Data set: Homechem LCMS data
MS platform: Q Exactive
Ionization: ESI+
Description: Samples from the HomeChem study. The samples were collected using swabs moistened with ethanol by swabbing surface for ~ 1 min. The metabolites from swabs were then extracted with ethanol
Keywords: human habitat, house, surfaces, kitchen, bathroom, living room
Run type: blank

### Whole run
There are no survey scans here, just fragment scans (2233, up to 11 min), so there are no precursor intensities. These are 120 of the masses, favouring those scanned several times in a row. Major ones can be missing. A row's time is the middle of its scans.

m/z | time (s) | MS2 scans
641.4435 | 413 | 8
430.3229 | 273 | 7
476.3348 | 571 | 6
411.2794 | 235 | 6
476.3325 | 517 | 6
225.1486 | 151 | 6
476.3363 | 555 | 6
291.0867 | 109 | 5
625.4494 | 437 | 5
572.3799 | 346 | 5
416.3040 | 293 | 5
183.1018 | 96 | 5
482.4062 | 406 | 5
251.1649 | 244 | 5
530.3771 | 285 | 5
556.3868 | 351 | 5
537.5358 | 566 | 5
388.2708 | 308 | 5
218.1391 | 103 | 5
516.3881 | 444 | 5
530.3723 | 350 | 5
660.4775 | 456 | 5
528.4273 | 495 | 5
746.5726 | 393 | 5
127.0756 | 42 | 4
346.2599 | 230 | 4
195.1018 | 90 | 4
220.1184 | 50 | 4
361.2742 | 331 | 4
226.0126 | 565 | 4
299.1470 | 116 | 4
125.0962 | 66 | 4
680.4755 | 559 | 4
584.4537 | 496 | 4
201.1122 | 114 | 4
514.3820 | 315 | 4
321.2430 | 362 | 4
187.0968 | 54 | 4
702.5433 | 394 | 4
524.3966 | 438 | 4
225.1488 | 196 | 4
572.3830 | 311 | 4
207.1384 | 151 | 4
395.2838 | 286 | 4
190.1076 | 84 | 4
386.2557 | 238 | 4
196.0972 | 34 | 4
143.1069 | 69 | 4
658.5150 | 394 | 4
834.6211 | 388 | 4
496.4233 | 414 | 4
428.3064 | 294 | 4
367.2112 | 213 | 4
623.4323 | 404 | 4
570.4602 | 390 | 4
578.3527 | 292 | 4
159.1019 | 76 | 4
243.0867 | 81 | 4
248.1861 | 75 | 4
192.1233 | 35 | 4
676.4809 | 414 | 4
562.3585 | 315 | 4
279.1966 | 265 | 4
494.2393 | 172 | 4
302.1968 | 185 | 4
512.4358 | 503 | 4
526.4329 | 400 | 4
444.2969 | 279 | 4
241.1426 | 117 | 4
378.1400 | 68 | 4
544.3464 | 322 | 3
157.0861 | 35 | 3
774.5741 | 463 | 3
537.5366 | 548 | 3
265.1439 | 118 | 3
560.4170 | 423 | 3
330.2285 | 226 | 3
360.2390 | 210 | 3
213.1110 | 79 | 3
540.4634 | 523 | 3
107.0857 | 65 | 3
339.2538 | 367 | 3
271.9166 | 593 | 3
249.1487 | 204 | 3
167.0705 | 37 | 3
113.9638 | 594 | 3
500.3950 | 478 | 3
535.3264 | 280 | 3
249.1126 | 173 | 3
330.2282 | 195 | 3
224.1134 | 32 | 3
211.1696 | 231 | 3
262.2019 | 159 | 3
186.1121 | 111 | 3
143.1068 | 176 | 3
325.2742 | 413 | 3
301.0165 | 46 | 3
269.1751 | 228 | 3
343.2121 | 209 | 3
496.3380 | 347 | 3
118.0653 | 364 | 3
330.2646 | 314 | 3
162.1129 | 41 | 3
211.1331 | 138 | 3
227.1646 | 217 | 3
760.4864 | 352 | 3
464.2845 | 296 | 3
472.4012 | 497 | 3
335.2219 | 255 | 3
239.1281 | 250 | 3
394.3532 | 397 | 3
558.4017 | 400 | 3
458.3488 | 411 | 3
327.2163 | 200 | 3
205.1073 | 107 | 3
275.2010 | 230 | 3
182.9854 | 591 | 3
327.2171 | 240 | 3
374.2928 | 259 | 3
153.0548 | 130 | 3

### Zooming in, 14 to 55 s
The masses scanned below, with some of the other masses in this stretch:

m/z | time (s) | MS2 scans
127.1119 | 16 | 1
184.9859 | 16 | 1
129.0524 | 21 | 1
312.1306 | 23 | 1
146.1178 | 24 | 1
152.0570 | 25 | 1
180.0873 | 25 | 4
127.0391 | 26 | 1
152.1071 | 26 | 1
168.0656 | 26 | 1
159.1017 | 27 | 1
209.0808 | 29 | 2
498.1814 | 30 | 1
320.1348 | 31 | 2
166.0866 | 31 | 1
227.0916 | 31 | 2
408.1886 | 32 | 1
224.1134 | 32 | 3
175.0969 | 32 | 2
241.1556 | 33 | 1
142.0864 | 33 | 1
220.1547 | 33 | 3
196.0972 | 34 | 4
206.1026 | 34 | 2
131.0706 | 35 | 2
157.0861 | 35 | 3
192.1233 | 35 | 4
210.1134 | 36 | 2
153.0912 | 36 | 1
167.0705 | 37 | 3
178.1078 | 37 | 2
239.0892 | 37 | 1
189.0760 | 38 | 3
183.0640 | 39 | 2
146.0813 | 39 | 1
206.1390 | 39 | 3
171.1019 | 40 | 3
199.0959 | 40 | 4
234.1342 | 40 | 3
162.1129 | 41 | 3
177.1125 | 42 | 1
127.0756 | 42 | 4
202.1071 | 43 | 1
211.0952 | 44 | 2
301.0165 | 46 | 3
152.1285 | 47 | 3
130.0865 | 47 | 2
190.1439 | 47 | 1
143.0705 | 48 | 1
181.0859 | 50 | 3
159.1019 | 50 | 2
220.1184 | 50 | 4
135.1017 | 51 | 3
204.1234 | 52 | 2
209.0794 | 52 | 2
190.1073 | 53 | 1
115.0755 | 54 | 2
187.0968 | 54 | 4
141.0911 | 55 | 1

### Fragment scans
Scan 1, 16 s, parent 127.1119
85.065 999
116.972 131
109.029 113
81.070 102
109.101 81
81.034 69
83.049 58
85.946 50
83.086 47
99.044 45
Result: C8H15O+; most likely C8H14O as [M+H]+. No structure assigned. Confidence 0.74.
Ranked candidates for C8H14O [M+H]+:
- Oct-1-en-3-one, C=CC(=O)CCCCC: 8%
- 6-Methyl-2-hepten-4-one, CC=CC(=O)CC(C)C: 6%
- 2-Octen-4-one, CC=CC(=O)CCCC: 3%
- other: 83%
Peak formulas, by exact mass:
- m/z 81.070 C6H9+ (loss of C2H6O)
- m/z 83.049 C5H7O+ (loss of C3H8)
- m/z 83.086 C6H11+ (loss of C2H4O)
- m/z 85.065 C5H9O+ (loss of C3H6)
- m/z 109.101 C8H13+ (loss of H2O)

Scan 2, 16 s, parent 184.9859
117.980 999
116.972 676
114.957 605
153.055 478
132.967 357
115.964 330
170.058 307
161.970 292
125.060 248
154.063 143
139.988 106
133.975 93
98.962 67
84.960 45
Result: Likely inorganic or metal-containing ion. Confidence 0.80.

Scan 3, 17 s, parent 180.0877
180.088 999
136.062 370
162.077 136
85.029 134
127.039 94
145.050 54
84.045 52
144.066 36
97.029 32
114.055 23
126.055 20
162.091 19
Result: Ion formula probably C6H14NO5+. This scan alone may not settle the call. Confidence 0.62.
Ranked candidates for C6H13NO5 [M+H]+:
- Tricine, O=C(O)CNC(CO)(CO)CO: 13%
- other: 87%
Peak formulas, by exact mass:
- m/z 84.045 C4H6NO+
- m/z 85.029 C4H5O2+
- m/z 97.029 C5H5O2+
- m/z 114.055 C5H8NO2+
- m/z 126.055 C6H8NO2+ (loss of 3 H2O)
- m/z 127.039 C6H7O3+ (loss of 2 H2O + NH3)
- m/z 144.066 C6H10NO3+ (loss of 2 H2O)
- m/z 145.050 C6H9O4+ (loss of H2O + NH3)
- m/z 162.077 C6H12NO4+ (loss of H2O)
- m/z 180.088 precursor

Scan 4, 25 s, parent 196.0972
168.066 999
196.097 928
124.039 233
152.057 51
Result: C10H14NO3+; most likely C10H14NO3 as [M]+. No structure assigned. Confidence 0.84.
Ranked candidates for C10H14NO3 [M]+:
- CCOC(=O)c1ccc[n+](CCO)c1 (in silico): 17%
- CCOC(=O)c1cc[n+](CCO)cc1 (in silico): 4%
- other: 79%
Peak formulas, by exact mass:
- m/z 124.039 C6H6NO2+ (loss of C4H8O)
- m/z 168.066 C8H10NO3+ (loss of C2H4)
- m/z 196.097 precursor

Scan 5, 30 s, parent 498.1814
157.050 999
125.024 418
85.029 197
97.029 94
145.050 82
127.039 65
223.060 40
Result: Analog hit: Orcinol gentiobioside | Cc1cc(O)cc(OC2OC(COC3OC(CO)C(O)C(O)C3O)C(O)C(O)C2O)c1 | [M+NH4]+ | delta +31.9898 | +O2. So [M+NH4]+ of C19H28O14. Treat the relationship as a lead only.
Peak formulas, by exact mass:
- m/z 85.029 C4H5O2+
- m/z 97.029 C5H5O2+
- m/z 127.039 C6H7O3+
- m/z 145.050 C6H9O4+
- m/z 157.050 C7H9O4+
- m/z 223.060 C11H11O5+

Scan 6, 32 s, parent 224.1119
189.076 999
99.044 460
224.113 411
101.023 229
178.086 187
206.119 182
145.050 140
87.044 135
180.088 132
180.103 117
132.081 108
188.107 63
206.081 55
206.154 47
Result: Tentatively bis(2-hydroxyethyl) butanedioate, O=C(CCC(=O)OCCO)OCCO or a related isomer (C8H14O6, [M+NH4]+). Confidence 0.51.
Ranked candidates for C8H14O6 [M+NH4]+:
- bis(2-hydroxyethyl) butanedioate, O=C(CCC(=O)OCCO)OCCO: 35%
- other: 65%
Peak formulas, by exact mass:
- m/z 87.044 C4H7O2+
- m/z 99.044 C5H7O2+
- m/z 101.023 C4H5O3+
- m/z 145.050 C6H9O4+
- m/z 189.076 C8H13O5+ (loss of H2O + NH3)
- m/z 224.113 precursor

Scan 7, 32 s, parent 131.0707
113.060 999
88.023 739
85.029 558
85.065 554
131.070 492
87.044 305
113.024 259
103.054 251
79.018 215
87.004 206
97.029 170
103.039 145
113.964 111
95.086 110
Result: C6H11O3+; most likely C6H10O3 as [M+H]+. No structure assigned. Confidence 0.95.
Ranked candidates for C6H10O3 [M+H]+:
- 4-methyl-2-oxopentanoic acid, CC(C)CC(=O)C(=O)O: 9%
- 4-Acetylbutyric acid, CC(=O)CCCC(=O)O: 3%
- other: 88%
Peak formulas, by exact mass:
- m/z 79.018 C5H3O+
- m/z 85.029 C4H5O2+ (loss of C2H6O)
- m/z 85.065 C5H9O+ (loss of CH2O2)
- m/z 87.044 C4H7O2+ (loss of C2H4O)
- m/z 97.029 C5H5O2+
- m/z 103.039 C4H7O3+ (loss of C2H4)
- m/z 113.060 C6H9O2+ (loss of H2O)
- m/z 131.070 precursor

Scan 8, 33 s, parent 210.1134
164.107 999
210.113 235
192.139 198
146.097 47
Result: The ion is C11H16NO3+. Confidence 1.00. Likely class: Carboxylic acids and derivatives.
Peak formulas, by exact mass:
- m/z 146.097 C10H12N+ (loss of CH2O2 + H2O)
- m/z 164.107 C10H14NO+ (loss of CH2O2)
- m/z 210.113 precursor

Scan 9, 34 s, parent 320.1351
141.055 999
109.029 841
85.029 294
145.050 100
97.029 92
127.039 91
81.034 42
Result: The ion is C13H22NO8+. Confidence 1.00.
Peak formulas, by exact mass:
- m/z 81.034 C5H5O+
- m/z 85.029 C4H5O2+
- m/z 97.029 C5H5O2+
- m/z 109.029 C6H5O2+
- m/z 127.039 C6H7O3+
- m/z 141.055 C7H9O3+
- m/z 145.050 C6H9O4+

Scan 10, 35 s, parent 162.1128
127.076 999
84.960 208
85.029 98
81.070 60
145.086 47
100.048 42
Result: C7H16NO3+; most likely C7H12O3 as [M+NH4]+. No structure assigned. Confidence 0.92.
Peak formulas, by exact mass:
- m/z 81.070 C6H9+
- m/z 85.029 C4H5O2+
- m/z 127.076 C7H11O2+ (loss of H2O + NH3)

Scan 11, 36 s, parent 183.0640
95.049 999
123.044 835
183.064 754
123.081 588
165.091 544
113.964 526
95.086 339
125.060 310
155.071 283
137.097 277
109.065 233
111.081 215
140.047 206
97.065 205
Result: Low-mass fragments fit 155.071 C8H11O3+, 125.060 C7H9O2+, 123.044 C7H7O2+, 111.081 C7H11O+, 109.065 C7H9O+, 97.065 C6H9O+, 95.086 C7H11+, 95.049 C6H7O+. No confident formula. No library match.

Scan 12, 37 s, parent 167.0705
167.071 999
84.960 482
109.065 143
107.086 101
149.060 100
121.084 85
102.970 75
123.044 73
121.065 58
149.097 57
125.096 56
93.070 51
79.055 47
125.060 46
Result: C9H11O3+; most likely C9H10O3 as [M+H]+. No structure assigned.

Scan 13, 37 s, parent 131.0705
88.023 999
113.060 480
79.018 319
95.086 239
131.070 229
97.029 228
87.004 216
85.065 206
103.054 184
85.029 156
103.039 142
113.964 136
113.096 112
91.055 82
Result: C6H11O3+; most likely C6H10O3 as [M+H]+. No structure assigned.

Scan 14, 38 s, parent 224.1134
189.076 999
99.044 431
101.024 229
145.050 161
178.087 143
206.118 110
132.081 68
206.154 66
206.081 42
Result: Tentatively bis(2-hydroxyethyl) butanedioate, O=C(CCC(=O)OCCO)OCCO or a related isomer (C8H14O6, [M+NH4]+). Confidence 0.51.
Ranked candidates for C8H14O6 [M+NH4]+:
- bis(2-hydroxyethyl) butanedioate, O=C(CCC(=O)OCCO)OCCO: 35%
- other: 65%
Peak formulas, by exact mass:
- m/z 99.044 C5H7O2+
- m/z 101.024 C4H5O3+
- m/z 145.050 C6H9O4+
- m/z 189.076 C8H13O5+ (loss of H2O + NH3)

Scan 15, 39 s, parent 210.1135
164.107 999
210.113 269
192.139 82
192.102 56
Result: [M+H]+ of C11H15NO3; best candidate, uncertain: 2-(2-hydroxyethylamino)-3-phenylpropanoic acid, O=C(O)C(Cc1ccccc1)NCCO. Confidence 0.68. Likely class: Carboxylic acids and derivatives.
Ranked candidates for C11H15NO3 [M+H]+:
- 2-(2-hydroxyethylamino)-3-phenylpropanoic acid, O=C(O)C(Cc1ccccc1)NCCO: 68%
- other: 32%
Peak formulas, by exact mass:
- m/z 164.107 C10H14NO+ (loss of CH2O2)
- m/z 192.102 C11H14NO2+ (loss of H2O)
- m/z 210.113 precursor

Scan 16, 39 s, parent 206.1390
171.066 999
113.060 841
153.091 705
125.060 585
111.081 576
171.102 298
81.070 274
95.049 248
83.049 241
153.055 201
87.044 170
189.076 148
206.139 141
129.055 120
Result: Ion formula probably C9H20NO4+. Confidence 0.81.
Peak formulas, by exact mass:
- m/z 81.070 C6H9+
- m/z 83.049 C5H7O+
- m/z 87.044 C4H7O2+
- m/z 95.049 C6H7O+
- m/z 111.081 C7H11O+
- m/z 113.060 C6H9O2+
- m/z 125.060 C7H9O2+
- m/z 129.055 C6H9O3+
- m/z 153.091 C9H13O2+ (loss of 2 H2O + NH3)
- m/z 171.102 C9H15O3+ (loss of H2O + NH3)
- m/z 206.139 precursor

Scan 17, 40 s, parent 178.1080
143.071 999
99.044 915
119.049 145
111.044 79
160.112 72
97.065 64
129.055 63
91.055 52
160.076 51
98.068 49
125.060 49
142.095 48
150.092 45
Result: C7H16NO4+; most likely C7H12O4 as [M+NH4]+. No structure assigned. Confidence 0.99.
Peak formulas, by exact mass:
- m/z 97.065 C6H9O+
- m/z 99.044 C5H7O2+
- m/z 111.044 C6H7O2+
- m/z 125.060 C7H9O2+ (loss of 2 H2O + NH3)
- m/z 129.055 C6H9O3+
- m/z 143.071 C7H11O3+ (loss of H2O + NH3)

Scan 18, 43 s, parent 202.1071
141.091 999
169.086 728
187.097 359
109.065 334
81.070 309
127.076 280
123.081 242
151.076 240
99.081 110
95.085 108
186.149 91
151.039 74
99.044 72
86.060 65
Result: Ion formula probably C9H16NO4+. Confidence 0.79.
Peak formulas, by exact mass:
- m/z 81.070 C6H9+
- m/z 86.060 C4H8NO+
- m/z 95.085 C7H11+
- m/z 99.044 C5H7O2+
- m/z 99.081 C6H11O+
- m/z 109.065 C7H9O+ (loss of C2H7NO3)
- m/z 127.076 C7H11O2+ (loss of C2H5NO2)
- m/z 141.091 C8H13O2+ (loss of CH3NO2)

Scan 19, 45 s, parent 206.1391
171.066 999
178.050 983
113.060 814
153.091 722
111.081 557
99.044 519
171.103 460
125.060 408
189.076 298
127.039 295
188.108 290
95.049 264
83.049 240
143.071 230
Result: Ion formula probably C9H20NO4+. Confidence 0.81.
Peak formulas, by exact mass:
- m/z 83.049 C5H7O+
- m/z 95.049 C6H7O+
- m/z 99.044 C5H7O2+
- m/z 111.081 C7H11O+
- m/z 113.060 C6H9O2+
- m/z 125.060 C7H9O2+
- m/z 143.071 C7H11O3+
- m/z 153.091 C9H13O2+ (loss of 2 H2O + NH3)
- m/z 171.103 C9H15O3+ (loss of H2O + NH3)

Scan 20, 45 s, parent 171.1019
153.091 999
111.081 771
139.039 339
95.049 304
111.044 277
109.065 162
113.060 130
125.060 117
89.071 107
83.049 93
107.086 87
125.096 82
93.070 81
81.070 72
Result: C9H15O3+; most likely C9H14O3 as [M+H]+. No structure assigned. Confidence 0.83.
Peak formulas, by exact mass:
- m/z 81.070 C6H9+ (loss of C3H6O3)
- m/z 83.049 C5H7O+ (loss of C4H8O2)
- m/z 93.070 C7H9+ (loss of C2H6O3)
- m/z 95.049 C6H7O+ (loss of C3H8O2)
- m/z 107.086 C8H11+ (loss of CH2O2 + H2O)
- m/z 109.065 C7H9O+ (loss of C2H6O2)
- m/z 111.044 C6H7O2+ (loss of C3H8O)
- m/z 111.081 C7H11O+ (loss of C2H4O2)
- m/z 113.060 C6H9O2+ (loss of C3H6O)
- m/z 125.060 C7H9O2+ (loss of C2H6O)
- m/z 153.091 C9H13O2+ (loss of H2O)

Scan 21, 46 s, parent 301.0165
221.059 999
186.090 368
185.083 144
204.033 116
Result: Precursor loses SO3 to 221.059. Candidate ion formulas, none certain: C10H10ClN4O3S+ 0.36. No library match.

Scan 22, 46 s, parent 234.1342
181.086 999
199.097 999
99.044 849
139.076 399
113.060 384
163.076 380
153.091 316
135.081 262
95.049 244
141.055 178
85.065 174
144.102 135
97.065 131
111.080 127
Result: C10H20NO5+; most likely C10H16O5 as [M+NH4]+. No structure assigned. Confidence 0.97.
Peak formulas, by exact mass:
- m/z 85.065 C5H9O+
- m/z 95.049 C6H7O+
- m/z 97.065 C6H9O+
- m/z 99.044 C5H7O2+
- m/z 111.080 C7H11O+
- m/z 113.060 C6H9O2+
- m/z 139.076 C8H11O2+
- m/z 141.055 C7H9O3+
- m/z 153.091 C9H13O2+
- m/z 163.076 C10H11O2+
- m/z 181.086 C10H13O3+ (loss of 2 H2O + NH3)
- m/z 199.097 C10H15O4+ (loss of H2O + NH3)

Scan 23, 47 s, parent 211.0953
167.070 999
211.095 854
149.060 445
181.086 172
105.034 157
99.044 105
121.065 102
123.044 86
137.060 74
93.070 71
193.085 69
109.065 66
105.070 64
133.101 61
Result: Ion formula probably C9H16NaO4+. This scan alone may not settle the call.

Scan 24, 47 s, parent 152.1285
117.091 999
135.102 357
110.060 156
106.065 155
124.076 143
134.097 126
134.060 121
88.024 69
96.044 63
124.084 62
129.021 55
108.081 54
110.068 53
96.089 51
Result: Ion formula probably C6H18NO3+. This scan alone may not settle the call. Confidence 0.83.
Ranked candidates for C6H14O3 [M+NH4]+:
- 2-(2-Ethoxyethoxy)ethanol, CCOCCOCCO: 24%
- other: 76%
Peak formulas, by exact mass:
- m/z 117.091 C6H13O2+ (loss of H2O + NH3)
- m/z 135.102 C6H15O3+ (loss of NH3)

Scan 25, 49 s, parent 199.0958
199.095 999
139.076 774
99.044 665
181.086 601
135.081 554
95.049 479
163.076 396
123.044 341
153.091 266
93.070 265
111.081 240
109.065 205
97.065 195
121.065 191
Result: Precursor loses H2O to 181.086, 2 H2O to 163.076, CH2O2 to 153.091, C2H4O2 to 139.076. Low-mass fragments fit 123.044 C7H7O2+, 121.065 C8H9O+, 111.081 C7H11O+, 109.065 C7H9O+, 99.044 C5H7O2+, 97.065 C6H9O+, 95.049 C6H7O+, 93.070 C7H9+. No confident formula. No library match.

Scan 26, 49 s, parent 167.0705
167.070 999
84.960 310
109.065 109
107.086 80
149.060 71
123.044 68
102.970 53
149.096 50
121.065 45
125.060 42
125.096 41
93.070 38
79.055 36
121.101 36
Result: C9H11O3+; most likely C9H10O3 as [M+H]+. No structure assigned.

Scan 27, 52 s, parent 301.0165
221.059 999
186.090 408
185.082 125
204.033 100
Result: Precursor loses SO3 to 221.059. Candidate ion formulas, none certain: C10H10ClN4O3S+ 0.34. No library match.

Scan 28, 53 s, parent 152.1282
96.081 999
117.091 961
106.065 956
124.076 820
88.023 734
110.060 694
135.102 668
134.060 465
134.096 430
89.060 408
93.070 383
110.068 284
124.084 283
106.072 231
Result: Ion formula probably C6H18NO3+.

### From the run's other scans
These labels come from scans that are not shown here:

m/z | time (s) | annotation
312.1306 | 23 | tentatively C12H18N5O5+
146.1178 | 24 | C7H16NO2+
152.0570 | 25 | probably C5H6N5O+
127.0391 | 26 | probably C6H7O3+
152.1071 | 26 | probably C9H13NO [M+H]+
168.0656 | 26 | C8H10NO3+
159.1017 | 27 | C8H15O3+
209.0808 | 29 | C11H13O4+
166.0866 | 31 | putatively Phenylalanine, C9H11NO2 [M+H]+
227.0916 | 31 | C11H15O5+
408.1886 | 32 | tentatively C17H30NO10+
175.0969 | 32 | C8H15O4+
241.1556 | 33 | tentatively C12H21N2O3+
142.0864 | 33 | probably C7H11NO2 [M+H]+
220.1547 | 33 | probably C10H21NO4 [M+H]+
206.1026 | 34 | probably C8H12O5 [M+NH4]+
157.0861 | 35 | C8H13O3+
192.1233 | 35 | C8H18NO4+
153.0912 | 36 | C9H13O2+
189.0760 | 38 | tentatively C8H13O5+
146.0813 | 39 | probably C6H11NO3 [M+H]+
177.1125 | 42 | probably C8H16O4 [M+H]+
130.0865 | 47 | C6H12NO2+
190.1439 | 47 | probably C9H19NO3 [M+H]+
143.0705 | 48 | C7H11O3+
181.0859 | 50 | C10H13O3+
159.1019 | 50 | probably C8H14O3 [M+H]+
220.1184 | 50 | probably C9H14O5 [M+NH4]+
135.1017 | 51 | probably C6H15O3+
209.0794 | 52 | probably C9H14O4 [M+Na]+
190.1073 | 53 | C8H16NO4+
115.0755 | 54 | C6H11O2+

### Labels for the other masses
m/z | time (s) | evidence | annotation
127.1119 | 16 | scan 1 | probably C8H14O [M+H]+
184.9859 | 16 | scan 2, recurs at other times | probably an inorganic or metal-containing ion (perhaps background, or a peak's tail)
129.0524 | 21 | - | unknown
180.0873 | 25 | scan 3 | tentatively C6H14NO5+
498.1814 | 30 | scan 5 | probably C19H28O14 [M+NH4]+
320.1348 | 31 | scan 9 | C13H22NO8+
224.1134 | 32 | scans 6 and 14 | tentatively bis(2-hydroxyethyl) butanedioate or an isomer, C8H14O6 [M+NH4]+
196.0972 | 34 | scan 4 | probably C10H14NO3 [M]+
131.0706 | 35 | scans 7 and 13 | probably C6H10O3 [M+H]+
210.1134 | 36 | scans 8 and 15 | tentatively 2-(2-hydroxyethylamino)-3-phenylpropanoic acid, C11H15NO3 [M+H]+
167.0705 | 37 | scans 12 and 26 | probably C9H10O3 [M+H]+
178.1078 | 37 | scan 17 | probably C7H12O4 [M+NH4]+
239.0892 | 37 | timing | probably [M+Na]+ of the molecule that gives 234.1342 (C10H16O5)
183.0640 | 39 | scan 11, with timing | probably [M+Na]+ of the molecule that gives 178.1078 (C7H12O4)
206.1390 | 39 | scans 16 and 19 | tentatively C9H20NO4+
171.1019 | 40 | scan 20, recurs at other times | probably C9H14O3 [M+H]+ (perhaps background, or a peak's tail)
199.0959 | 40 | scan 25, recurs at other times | unknown (perhaps background, or a peak's tail)
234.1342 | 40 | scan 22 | probably C10H16O5 [M+NH4]+
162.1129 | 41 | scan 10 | probably C7H12O3 [M+NH4]+
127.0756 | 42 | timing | probably [M+H-H2O]+ of the molecule that gives 162.1129 (C7H12O3)
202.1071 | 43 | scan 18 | tentatively C9H16NO4+
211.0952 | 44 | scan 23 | tentatively C9H16NaO4+
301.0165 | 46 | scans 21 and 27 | unknown
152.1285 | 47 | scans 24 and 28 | tentatively C6H18NO3+
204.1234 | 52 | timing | probably [M+NH4]+ of the molecule that gives 209.0794 (C9H14O4)
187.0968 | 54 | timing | probably [M+H]+ of the molecule that gives 209.0794 (C9H14O4)
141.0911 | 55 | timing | probably [M+H-H2O]+ of the molecule that gives 159.1019 (C8H14O3)

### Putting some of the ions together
- At 37 s, 2 masses probably come from one molecule, C7H12O4: 178.1078 [M+NH4]+ and 183.0640 [M+Na]+.
- At 40 s, 2 masses probably come from one molecule, C10H16O5: 234.1342 [M+NH4]+ and 239.0892 [M+Na]+.
- At 41 s, 2 masses probably come from one molecule, C7H12O3: 162.1129 [M+NH4]+ and 127.0756 [M+H-H2O]+.
- At 50 s, 2 masses probably come from one molecule, C8H14O3: 159.1019 [M+H]+ and 141.0911 [M+H-H2O]+.
- At 52 s, 3 masses probably come from one molecule, C9H14O4: 209.0794 [M+Na]+, 187.0968 [M+H]+ and 204.1234 [M+NH4]+.